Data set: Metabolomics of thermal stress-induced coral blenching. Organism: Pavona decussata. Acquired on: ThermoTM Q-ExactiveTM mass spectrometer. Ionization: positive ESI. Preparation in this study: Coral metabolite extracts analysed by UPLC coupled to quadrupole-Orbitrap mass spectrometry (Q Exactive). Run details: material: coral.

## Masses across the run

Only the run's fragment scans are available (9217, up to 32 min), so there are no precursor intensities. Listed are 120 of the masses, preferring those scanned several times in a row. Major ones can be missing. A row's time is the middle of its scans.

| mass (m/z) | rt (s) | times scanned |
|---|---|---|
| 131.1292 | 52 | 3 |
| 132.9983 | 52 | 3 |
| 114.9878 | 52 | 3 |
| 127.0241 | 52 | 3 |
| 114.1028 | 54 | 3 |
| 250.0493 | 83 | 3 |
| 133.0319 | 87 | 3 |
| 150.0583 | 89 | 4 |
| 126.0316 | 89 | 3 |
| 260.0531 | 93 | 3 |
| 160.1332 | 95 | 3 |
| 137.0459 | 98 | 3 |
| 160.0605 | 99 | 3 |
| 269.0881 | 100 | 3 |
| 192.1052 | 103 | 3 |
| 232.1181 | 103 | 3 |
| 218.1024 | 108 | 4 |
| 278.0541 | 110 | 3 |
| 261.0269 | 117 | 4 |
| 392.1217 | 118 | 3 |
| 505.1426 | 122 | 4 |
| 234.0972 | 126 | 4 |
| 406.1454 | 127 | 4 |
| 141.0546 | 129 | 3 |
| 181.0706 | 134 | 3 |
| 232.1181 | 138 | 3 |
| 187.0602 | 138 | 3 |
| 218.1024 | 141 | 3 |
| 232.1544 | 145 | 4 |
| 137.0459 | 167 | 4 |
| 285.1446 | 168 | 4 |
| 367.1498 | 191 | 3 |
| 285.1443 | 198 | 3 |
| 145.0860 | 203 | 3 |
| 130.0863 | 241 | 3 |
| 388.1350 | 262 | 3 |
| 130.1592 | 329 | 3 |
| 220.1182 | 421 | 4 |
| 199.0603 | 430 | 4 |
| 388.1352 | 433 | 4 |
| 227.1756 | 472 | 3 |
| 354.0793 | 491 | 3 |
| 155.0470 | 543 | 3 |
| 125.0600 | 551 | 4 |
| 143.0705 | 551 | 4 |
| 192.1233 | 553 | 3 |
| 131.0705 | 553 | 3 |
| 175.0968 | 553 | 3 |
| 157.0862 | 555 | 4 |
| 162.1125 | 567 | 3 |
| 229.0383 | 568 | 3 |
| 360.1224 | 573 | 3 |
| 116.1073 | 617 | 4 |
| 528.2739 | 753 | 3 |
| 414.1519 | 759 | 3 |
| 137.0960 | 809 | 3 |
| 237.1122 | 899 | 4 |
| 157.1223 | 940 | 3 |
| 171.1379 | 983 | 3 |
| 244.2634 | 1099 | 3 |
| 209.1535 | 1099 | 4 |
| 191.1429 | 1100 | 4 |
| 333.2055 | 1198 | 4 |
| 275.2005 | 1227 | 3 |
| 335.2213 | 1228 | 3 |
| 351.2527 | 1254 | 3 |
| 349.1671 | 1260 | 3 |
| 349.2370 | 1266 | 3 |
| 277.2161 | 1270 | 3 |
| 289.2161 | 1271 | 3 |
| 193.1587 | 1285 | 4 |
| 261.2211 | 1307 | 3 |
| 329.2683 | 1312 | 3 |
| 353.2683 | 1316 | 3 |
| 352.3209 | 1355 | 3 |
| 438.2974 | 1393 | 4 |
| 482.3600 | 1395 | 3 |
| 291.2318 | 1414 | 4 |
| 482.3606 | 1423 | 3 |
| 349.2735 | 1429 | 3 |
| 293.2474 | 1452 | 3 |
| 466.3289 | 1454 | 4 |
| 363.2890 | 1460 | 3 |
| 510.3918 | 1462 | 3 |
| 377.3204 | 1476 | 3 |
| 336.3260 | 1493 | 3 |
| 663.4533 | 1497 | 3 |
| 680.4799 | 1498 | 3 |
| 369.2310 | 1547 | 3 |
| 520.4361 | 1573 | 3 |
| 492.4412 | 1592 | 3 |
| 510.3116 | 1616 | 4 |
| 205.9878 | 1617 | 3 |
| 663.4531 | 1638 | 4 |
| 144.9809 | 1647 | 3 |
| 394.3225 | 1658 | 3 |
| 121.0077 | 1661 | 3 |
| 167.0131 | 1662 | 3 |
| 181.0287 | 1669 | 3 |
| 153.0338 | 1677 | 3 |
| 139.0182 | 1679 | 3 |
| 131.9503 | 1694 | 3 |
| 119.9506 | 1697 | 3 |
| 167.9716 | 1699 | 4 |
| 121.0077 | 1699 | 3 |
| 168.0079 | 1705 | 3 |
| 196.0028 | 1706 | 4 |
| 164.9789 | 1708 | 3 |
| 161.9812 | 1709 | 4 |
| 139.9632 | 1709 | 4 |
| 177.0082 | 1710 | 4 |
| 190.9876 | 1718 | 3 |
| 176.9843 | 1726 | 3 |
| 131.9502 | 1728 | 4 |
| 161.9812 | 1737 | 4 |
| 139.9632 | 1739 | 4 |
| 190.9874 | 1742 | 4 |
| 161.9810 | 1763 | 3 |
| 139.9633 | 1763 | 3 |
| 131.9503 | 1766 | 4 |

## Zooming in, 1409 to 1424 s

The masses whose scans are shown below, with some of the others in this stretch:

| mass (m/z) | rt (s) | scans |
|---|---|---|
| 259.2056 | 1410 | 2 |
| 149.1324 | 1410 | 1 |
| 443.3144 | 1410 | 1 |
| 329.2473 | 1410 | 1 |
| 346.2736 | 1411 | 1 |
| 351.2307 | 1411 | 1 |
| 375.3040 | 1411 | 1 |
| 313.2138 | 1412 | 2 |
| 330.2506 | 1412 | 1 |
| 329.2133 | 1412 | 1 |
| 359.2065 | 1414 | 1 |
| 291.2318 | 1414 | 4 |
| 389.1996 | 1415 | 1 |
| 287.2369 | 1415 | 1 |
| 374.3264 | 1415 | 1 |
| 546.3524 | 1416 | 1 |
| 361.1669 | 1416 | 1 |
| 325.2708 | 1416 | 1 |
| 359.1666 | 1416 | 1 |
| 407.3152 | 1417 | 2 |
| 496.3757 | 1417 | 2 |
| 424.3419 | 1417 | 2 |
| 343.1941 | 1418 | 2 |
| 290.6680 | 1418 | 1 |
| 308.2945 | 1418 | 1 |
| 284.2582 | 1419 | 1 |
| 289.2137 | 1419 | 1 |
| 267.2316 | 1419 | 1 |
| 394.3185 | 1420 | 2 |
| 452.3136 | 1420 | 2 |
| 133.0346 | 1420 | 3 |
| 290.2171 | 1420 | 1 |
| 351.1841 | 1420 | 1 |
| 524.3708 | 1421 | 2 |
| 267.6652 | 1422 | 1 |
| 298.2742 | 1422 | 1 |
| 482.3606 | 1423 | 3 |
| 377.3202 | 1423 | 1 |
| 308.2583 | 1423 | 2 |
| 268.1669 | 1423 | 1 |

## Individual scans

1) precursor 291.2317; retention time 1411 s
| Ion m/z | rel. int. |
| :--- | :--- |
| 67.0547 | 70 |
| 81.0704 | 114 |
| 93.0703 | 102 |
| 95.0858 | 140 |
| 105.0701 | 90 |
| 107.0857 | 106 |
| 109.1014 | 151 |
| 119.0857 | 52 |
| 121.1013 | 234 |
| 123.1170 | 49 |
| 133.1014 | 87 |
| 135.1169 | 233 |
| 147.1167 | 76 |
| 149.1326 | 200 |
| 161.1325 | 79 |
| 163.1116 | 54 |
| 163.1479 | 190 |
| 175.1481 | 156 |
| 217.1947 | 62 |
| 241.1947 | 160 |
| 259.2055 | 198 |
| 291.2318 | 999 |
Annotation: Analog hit: FA 18:3;O | [M+H-H2O]+ | delta +14.0157 | +CH2. Ion formula C19H31O2+. Most simply one more CH2 (methylated form or homolog), position undetermined. Treat the relationship as a lead only.
Peaks: 81.0704 C6H9+; 93.0703 C7H9+; 95.0858 C7H11+; 105.0701 C8H9+; 107.0857 C8H11+; 109.1014 C8H13+; 119.0857 C9H11+; 121.1013 C9H13+; 123.1170 C9H15+; 133.1014 C10H13+; 135.1169 C10H15+; 147.1167 C11H15+; 149.1326 C11H17+; 161.1325 C12H17+; 163.1116 C11H15O+; 163.1479 C12H19+; 175.1481 C13H19+; 217.1947 C16H25+ (loss of C3H6O2); 241.1947 C18H25+; 259.2055 C18H27O+ (loss of CH4O); 291.2318 precursor

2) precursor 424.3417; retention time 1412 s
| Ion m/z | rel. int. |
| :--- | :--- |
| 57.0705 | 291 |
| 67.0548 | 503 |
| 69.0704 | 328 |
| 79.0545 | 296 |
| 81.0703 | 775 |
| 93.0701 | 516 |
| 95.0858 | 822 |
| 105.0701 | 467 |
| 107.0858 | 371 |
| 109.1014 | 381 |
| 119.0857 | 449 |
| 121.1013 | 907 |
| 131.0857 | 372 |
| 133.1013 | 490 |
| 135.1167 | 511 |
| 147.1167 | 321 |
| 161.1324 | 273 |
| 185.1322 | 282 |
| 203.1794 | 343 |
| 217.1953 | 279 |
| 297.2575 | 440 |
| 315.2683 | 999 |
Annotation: Ion formula C25H46NO4+; adduct and structure open.
Peaks: 57.0705 C4H9+; 67.0548 C5H7+; 69.0704 C5H9+; 79.0545 C6H7+; 81.0703 C6H9+; 93.0701 C7H9+; 95.0858 C7H11+; 105.0701 C8H9+; 107.0858 C8H11+; 109.1014 C8H13+; 119.0857 C9H11+; 121.1013 C9H13+; 131.0857 C10H11+; 133.1013 C10H13+; 135.1167 C10H15+; 147.1167 C11H15+; 161.1324 C12H17+; 185.1322 C14H17+; 203.1794 C15H23+; 217.1953 C16H25+; 297.2575 C22H33+; 315.2683 C22H35O+

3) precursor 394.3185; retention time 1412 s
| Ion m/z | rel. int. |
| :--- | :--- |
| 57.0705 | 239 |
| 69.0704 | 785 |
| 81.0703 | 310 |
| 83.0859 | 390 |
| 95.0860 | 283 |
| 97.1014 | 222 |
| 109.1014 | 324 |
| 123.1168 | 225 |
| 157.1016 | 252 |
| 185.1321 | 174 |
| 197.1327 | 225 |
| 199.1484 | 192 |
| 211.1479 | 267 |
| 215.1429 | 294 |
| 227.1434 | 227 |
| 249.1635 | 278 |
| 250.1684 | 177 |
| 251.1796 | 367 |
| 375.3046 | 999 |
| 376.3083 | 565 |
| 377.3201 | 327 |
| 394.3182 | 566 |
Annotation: Losses from the precursor: H2O to 376.3083. Low-mass fragments fit 157.1016 C12H13+, 123.1168 C9H15+, 109.1014 C8H13+, 97.1014 C7H13+, 95.0860 C7H11+, 83.0859 C6H11+, 81.0703 C6H9+, 69.0704 C5H9+, 57.0705 C4H9+. No confident formula. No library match.

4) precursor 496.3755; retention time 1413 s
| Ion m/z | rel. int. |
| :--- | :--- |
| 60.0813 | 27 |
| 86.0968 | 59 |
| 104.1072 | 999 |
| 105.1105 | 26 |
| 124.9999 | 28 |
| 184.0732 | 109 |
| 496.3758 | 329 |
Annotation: Probably LPC O-17:0, C25H54NO6P, as [M+H]+.
Peaks: 86.0968 C5H12N+; 104.1072 C5H14NO+; 184.0732 C5H15NO4P+; 496.3758 precursor

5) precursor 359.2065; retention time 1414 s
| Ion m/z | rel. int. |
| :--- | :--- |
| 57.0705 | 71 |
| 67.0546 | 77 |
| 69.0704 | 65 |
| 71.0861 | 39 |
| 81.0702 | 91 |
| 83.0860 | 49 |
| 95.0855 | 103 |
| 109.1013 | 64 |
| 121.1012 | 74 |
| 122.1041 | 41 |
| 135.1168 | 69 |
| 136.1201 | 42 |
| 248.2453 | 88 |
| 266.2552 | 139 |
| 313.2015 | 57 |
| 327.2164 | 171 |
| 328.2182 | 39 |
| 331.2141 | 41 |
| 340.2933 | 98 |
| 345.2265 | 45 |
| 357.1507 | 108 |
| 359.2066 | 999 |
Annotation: Tentative composition C18H31O7+. This spectrum alone may not be enough to confirm it.

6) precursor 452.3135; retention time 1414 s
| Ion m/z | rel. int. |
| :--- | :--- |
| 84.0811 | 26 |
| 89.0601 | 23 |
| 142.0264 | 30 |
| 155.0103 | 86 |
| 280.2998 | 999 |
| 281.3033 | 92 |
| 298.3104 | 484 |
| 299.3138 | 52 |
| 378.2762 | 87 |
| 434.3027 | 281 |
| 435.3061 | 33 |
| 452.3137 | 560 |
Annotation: Tentatively the lipid LPE O-17:1 (C22H46NO6P, [M+H]+).
Peaks: 155.0103 C3H8O5P+; 280.2998 C19H38N+; 298.3104 C19H40NO+; 378.2762 C19H41NO4P+ (loss of C3H6O2); 434.3027 C22H45NO5P+ (loss of H2O); 452.3137 precursor

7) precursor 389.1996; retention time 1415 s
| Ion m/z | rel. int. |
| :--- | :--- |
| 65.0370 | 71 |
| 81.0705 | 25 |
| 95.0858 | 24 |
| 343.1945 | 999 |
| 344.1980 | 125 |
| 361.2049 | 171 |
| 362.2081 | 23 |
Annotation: Losses from the precursor: CO to 361.2049, CH2O2 to 343.1945. Formula candidates: C19H33O6S+, score 0.21. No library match.

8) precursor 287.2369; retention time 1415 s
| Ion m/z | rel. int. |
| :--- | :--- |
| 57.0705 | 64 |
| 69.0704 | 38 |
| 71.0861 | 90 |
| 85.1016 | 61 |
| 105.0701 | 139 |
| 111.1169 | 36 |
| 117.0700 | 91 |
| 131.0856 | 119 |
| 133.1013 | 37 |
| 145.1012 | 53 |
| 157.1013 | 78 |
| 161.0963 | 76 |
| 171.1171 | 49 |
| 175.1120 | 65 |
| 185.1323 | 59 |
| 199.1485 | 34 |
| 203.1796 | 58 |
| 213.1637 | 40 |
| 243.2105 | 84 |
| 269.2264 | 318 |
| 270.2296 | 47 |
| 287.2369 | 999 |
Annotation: Ion formula C20H31O+; adduct and structure open.
Peaks: 57.0705 C4H9+; 69.0704 C5H9+; 71.0861 C5H11+; 85.1016 C6H13+; 105.0701 C8H9+; 111.1169 C8H15+; 117.0700 C9H9+; 131.0856 C10H11+; 133.1013 C10H13+; 145.1012 C11H13+; 157.1013 C12H13+; 161.0963 C11H13O+; 171.1171 C13H15+; 175.1120 C12H15O+; 185.1323 C14H17+; 199.1485 C15H19+ (loss of C5H12O); 203.1796 C15H23+ (loss of C5H8O); 213.1637 C16H21+ (loss of C4H10O); 243.2105 C18H27+ (loss of C2H4O); 269.2264 C20H29+ (loss of H2O); 287.2369 precursor

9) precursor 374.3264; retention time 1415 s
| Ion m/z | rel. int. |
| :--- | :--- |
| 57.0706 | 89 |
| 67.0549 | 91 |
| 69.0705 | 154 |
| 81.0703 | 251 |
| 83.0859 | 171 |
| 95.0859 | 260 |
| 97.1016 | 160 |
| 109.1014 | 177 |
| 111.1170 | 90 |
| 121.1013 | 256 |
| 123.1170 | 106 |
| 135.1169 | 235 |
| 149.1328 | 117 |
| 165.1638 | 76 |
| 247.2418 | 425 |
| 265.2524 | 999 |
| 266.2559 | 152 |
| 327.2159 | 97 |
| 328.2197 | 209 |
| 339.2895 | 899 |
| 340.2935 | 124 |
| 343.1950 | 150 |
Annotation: Tentative: MG 18:1 (C21H40O4, [M+NH4]+). (monoacylglycerol).
Peaks: 81.0703 C6H9+; 83.0859 C6H11+; 95.0859 C7H11+; 97.1016 C7H13+; 109.1014 C8H13+; 111.1170 C8H15+; 121.1013 C9H13+; 123.1170 C9H15+; 135.1169 C10H15+; 149.1328 C11H17+; 165.1638 C12H21+; 247.2418 C18H31+; 265.2524 C18H33O+; 339.2895 C21H39O3+ (loss of H2O + NH3)

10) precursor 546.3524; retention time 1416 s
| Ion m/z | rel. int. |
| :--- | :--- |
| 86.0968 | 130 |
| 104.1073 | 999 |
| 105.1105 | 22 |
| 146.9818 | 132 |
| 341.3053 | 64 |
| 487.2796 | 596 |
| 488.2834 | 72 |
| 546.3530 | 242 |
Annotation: Likely formula C26H54NO7P ([M+Na]+, ion C26H54NNaO7P+). Likely class: Glycerophospholipids.
Peaks: 86.0968 C5H12N+; 104.1073 C5H14NO+; 146.9818 C2H5NaO4P+; 341.3053 C21H41O3+; 487.2796 C23H45NaO7P+ (loss of C3H9N); 546.3530 precursor

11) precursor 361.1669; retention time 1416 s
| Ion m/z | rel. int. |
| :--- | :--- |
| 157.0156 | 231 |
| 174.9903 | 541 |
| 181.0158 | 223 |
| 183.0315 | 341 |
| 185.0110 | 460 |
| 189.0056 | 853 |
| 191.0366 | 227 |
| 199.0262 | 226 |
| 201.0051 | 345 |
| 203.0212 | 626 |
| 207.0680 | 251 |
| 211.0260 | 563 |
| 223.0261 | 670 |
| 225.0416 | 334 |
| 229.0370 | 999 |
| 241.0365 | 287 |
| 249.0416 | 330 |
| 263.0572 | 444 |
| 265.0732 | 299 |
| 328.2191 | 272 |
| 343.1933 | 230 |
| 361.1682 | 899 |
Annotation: Likely metal adduct ion.

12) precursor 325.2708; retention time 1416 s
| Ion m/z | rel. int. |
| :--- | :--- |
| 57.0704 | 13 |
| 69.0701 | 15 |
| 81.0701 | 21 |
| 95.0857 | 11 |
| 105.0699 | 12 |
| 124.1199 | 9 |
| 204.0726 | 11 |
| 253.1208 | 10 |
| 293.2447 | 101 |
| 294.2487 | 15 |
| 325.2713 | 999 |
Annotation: Losses from the precursor: CH4O to 293.2447. Low-mass fragments fit 105.0699 C8H9+, 95.0857 C7H11+, 81.0701 C6H9+, 69.0701 C5H9+, 57.0704 C4H9+. No confident formula. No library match.

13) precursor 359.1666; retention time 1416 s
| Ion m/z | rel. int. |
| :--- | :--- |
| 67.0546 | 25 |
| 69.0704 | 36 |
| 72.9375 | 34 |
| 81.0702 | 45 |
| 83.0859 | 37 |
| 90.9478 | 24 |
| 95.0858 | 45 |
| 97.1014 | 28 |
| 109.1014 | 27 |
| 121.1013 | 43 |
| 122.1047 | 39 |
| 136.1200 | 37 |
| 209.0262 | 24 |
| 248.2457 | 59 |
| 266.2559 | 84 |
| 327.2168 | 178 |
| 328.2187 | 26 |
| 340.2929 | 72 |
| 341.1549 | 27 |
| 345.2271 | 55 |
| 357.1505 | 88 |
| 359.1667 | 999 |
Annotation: Low-mass fragments fit 121.1013 C9H13+, 109.1014 C8H13+, 97.1014 C7H13+, 95.0858 C7H11+, 83.0859 C6H11+, 81.0702 C6H9+, 69.0704 C5H9+, 67.0546 C5H7+. No confident formula. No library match.

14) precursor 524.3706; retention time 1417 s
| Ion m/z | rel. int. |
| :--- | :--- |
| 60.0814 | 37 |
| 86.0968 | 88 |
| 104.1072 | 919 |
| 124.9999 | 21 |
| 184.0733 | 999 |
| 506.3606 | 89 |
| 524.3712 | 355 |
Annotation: Comes out with scan 10, and the two masses fit one molecule, C26H54NO7P, as [M+Na]+ there and [M+H]+ here. [M+H]+ of LPC 18:0, C26H54NO7P (rule-based lipid annotation).
Peaks: 86.0968 C5H12N+; 104.1072 C5H14NO+; 184.0733 C5H15NO4P+; 506.3606 C26H53NO6P+ (loss of H2O); 524.3712 precursor

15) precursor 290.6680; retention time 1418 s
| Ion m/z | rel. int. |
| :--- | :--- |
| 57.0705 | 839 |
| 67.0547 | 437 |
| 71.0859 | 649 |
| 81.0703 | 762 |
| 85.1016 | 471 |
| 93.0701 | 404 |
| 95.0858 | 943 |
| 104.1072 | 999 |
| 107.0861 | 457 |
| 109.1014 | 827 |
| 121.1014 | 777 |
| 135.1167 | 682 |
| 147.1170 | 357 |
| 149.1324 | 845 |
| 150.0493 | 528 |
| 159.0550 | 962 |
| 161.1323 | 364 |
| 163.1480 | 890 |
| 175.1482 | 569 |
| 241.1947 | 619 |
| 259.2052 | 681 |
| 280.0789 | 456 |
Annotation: Low-mass fragments fit 85.1016 C6H13+, 81.0703 C6H9+, 71.0859 C5H11+, 67.0547 C5H7+, 57.0705 C4H9+. No confident formula. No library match.

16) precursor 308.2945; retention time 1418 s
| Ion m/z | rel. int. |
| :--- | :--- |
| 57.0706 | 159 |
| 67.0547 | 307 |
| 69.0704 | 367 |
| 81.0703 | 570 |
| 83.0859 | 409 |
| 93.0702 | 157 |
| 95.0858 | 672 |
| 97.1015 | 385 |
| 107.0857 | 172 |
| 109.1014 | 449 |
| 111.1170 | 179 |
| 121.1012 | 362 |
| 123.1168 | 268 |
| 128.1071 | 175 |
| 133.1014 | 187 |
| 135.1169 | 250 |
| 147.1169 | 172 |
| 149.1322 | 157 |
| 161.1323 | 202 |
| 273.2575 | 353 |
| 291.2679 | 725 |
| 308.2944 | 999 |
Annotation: Tentatively the lipid FA 20:2 amide (C20H37NO, [M+H]+).
Peaks: 57.0706 C4H9+; 67.0547 C5H7+; 69.0704 C5H9+; 81.0703 C6H9+; 83.0859 C6H11+; 93.0702 C7H9+; 95.0858 C7H11+; 97.1015 C7H13+; 107.0857 C8H11+; 109.1014 C8H13+; 111.1170 C8H15+; 121.1012 C9H13+; 123.1168 C9H15+; 128.1071 C7H14NO+; 133.1014 C10H13+; 135.1169 C10H15+; 147.1169 C11H15+; 149.1322 C11H17+; 161.1323 C12H17+; 273.2575 C20H33+ (loss of H2O + NH3); 291.2679 C20H35O+ (loss of NH3); 308.2944 precursor

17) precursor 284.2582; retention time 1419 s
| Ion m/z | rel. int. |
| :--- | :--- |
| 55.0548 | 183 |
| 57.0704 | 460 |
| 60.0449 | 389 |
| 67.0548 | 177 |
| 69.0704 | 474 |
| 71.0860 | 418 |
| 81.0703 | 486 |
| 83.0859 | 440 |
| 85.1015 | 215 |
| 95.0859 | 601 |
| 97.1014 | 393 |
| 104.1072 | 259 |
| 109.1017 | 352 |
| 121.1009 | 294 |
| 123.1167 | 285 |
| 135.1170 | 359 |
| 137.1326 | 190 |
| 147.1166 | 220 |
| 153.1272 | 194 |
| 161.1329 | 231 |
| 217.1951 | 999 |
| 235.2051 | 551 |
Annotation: Ion formula C17H34NO2+; adduct and structure open.
Peaks: 55.0548 C4H7+; 57.0704 C4H9+; 60.0449 C2H6NO+; 67.0548 C5H7+; 69.0704 C5H9+; 71.0860 C5H11+; 81.0703 C6H9+; 83.0859 C6H11+; 85.1015 C6H13+; 95.0859 C7H11+; 97.1014 C7H13+; 104.1072 C5H14NO+; 109.1017 C8H13+; 121.1009 C9H13+; 123.1167 C9H15+; 135.1170 C10H15+; 137.1326 C10H17+; 147.1166 C11H15+; 153.1272 C10H17O+; 217.1951 C16H25+

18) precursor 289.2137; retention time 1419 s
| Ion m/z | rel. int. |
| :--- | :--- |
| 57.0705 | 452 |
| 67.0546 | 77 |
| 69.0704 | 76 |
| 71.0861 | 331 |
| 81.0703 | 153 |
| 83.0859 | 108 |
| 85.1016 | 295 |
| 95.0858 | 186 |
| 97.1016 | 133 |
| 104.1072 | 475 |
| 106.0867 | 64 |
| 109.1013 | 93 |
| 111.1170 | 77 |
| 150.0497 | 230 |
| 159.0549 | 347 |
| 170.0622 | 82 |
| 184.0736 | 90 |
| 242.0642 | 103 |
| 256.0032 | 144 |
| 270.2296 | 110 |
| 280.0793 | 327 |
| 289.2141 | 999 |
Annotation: Low-mass fragments fit 111.1170 C8H15+, 109.1013 C8H13+, 106.0867 C4H12NO2+, 104.1072 C5H14NO+, 97.1016 C7H13+, 95.0858 C7H11+, 85.1016 C6H13+, 83.0859 C6H11+, 81.0703 C6H9+, 71.0861 C5H11+, 69.0704 C5H9+, 67.0546 C5H7+, 57.0705 C4H9+. No confident formula. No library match.

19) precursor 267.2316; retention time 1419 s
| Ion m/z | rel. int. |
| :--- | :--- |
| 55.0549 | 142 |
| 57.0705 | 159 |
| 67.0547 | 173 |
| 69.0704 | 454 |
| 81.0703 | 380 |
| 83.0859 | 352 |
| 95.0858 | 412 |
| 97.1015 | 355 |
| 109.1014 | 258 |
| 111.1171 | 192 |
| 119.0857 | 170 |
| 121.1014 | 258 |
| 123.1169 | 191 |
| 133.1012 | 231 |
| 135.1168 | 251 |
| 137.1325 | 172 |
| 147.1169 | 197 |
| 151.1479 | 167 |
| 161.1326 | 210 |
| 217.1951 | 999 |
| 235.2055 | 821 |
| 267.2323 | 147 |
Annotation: Ion formula C17H31O2+; adduct and structure open.
Peaks: 55.0549 C4H7+; 57.0705 C4H9+; 67.0547 C5H7+; 69.0704 C5H9+; 81.0703 C6H9+; 83.0859 C6H11+; 95.0858 C7H11+; 97.1015 C7H13+; 109.1014 C8H13+; 111.1171 C8H15+; 119.0857 C9H11+; 121.1014 C9H13+; 123.1169 C9H15+; 133.1012 C10H13+; 135.1168 C10H15+; 137.1325 C10H17+; 151.1479 C11H19+; 217.1951 C16H25+; 235.2055 C16H27O+ (loss of CH4O); 267.2323 precursor

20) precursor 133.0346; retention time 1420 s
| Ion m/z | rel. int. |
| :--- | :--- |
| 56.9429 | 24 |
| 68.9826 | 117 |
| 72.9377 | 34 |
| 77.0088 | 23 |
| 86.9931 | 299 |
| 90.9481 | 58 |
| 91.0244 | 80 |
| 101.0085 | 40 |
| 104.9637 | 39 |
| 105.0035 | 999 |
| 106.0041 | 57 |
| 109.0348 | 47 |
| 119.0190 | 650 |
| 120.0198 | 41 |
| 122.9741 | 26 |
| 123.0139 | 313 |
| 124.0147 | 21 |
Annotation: Reads as magnesium adduct ion (MgC3H9O4+).

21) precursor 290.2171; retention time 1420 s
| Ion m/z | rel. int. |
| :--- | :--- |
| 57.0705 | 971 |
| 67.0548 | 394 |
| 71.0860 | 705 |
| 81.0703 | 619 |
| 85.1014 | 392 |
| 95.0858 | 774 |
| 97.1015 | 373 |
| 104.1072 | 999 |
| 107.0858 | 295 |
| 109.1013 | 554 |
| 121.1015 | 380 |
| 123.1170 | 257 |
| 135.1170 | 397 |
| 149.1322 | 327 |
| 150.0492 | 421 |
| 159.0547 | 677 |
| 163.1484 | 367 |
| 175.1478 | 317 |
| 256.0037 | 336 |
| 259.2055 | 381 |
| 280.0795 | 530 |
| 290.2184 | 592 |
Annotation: Low-mass fragments fit 97.1015 C7H13+, 85.1014 C6H13+, 81.0703 C6H9+, 71.0860 C5H11+, 67.0548 C5H7+, 57.0705 C4H9+. No confident formula. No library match.

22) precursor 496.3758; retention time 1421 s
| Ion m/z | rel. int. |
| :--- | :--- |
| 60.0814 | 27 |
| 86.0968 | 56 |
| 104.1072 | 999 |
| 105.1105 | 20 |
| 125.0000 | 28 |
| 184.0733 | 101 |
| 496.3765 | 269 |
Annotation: Probably LPC O-17:0, C25H54NO6P, as [M+H]+.
Peaks: 86.0968 C5H12N+; 104.1072 C5H14NO+; 184.0733 C5H15NO4P+; 496.3765 precursor

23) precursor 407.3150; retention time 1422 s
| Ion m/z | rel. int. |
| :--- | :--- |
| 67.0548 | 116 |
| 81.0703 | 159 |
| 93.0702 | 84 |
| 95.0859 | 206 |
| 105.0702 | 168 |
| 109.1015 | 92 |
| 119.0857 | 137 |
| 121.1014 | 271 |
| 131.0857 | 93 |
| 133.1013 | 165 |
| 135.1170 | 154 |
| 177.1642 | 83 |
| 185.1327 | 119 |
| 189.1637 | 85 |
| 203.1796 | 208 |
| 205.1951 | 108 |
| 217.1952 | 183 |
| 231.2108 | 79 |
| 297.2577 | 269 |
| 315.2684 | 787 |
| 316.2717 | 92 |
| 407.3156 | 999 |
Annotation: Ion formula C25H43O4+; adduct and structure open.
Peaks: 67.0548 C5H7+; 81.0703 C6H9+; 93.0702 C7H9+; 95.0859 C7H11+; 105.0702 C8H9+; 109.1015 C8H13+; 119.0857 C9H11+; 121.1014 C9H13+; 131.0857 C10H11+; 133.1013 C10H13+; 135.1170 C10H15+; 177.1642 C13H21+; 185.1327 C14H17+; 189.1637 C14H21+; 203.1796 C15H23+; 205.1951 C15H25+; 217.1952 C16H25+; 231.2108 C17H27+; 297.2577 C22H33+; 315.2684 C22H35O+ (loss of C3H8O3); 407.3156 precursor

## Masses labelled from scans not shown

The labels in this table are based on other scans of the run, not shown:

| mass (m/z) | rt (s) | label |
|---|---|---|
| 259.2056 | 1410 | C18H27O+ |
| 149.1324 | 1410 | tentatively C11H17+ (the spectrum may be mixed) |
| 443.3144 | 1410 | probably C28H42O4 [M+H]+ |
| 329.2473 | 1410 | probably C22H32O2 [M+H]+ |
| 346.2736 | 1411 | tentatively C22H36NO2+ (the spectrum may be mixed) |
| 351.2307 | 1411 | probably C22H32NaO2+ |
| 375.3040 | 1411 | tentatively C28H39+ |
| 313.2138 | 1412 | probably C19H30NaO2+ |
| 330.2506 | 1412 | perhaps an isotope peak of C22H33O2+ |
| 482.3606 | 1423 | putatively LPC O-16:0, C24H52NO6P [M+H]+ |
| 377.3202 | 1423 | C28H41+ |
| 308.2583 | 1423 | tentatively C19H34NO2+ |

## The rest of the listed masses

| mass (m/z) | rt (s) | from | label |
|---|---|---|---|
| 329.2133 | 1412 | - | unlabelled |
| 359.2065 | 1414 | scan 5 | tentatively C18H31O7+ |
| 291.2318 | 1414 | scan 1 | C19H31O2+ |
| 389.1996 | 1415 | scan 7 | unlabelled |
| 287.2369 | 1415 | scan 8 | C20H31O+ |
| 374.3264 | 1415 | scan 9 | tentatively MG 18:1 or an isomer, C21H40O4 [M+NH4]+ |
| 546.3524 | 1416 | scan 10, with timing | probably [M+Na]+ of the molecule that gives 524.3708 (LPC 18:0) |
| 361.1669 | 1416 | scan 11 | probably a metal adduct ion |
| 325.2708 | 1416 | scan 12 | unlabelled |
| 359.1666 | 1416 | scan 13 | unlabelled |
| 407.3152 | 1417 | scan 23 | C25H43O4+ |
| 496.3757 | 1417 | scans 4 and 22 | likely LPC O-17:0, C25H54NO6P [M+H]+ |
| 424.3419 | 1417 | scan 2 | C25H46NO4+ |
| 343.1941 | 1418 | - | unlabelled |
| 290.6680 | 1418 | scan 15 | unlabelled |
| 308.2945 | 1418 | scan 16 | tentatively FA 20:2 amide, C20H37NO [M+H]+ |
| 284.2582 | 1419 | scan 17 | C17H34NO2+ |
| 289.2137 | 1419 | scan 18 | unlabelled |
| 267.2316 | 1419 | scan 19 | C17H31O2+ |
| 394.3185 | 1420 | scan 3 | unlabelled |
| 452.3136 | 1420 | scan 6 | tentatively LPE O-17:1, C22H46NO6P [M+H]+ |
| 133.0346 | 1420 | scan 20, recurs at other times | probably a magnesium adduct ion (perhaps background, or a peak's tail) |
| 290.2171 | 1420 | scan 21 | unlabelled |
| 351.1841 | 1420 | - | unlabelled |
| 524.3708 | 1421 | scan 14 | LPC 18:0, C26H54NO7P [M+H]+ |
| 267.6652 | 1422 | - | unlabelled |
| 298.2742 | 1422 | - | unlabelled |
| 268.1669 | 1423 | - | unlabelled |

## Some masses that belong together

- At 1421 s, 2 masses probably come from one molecule, LPC 18:0 (C26H54NO7P): 524.3708 [M+H]+ and 546.3524 [M+Na]+.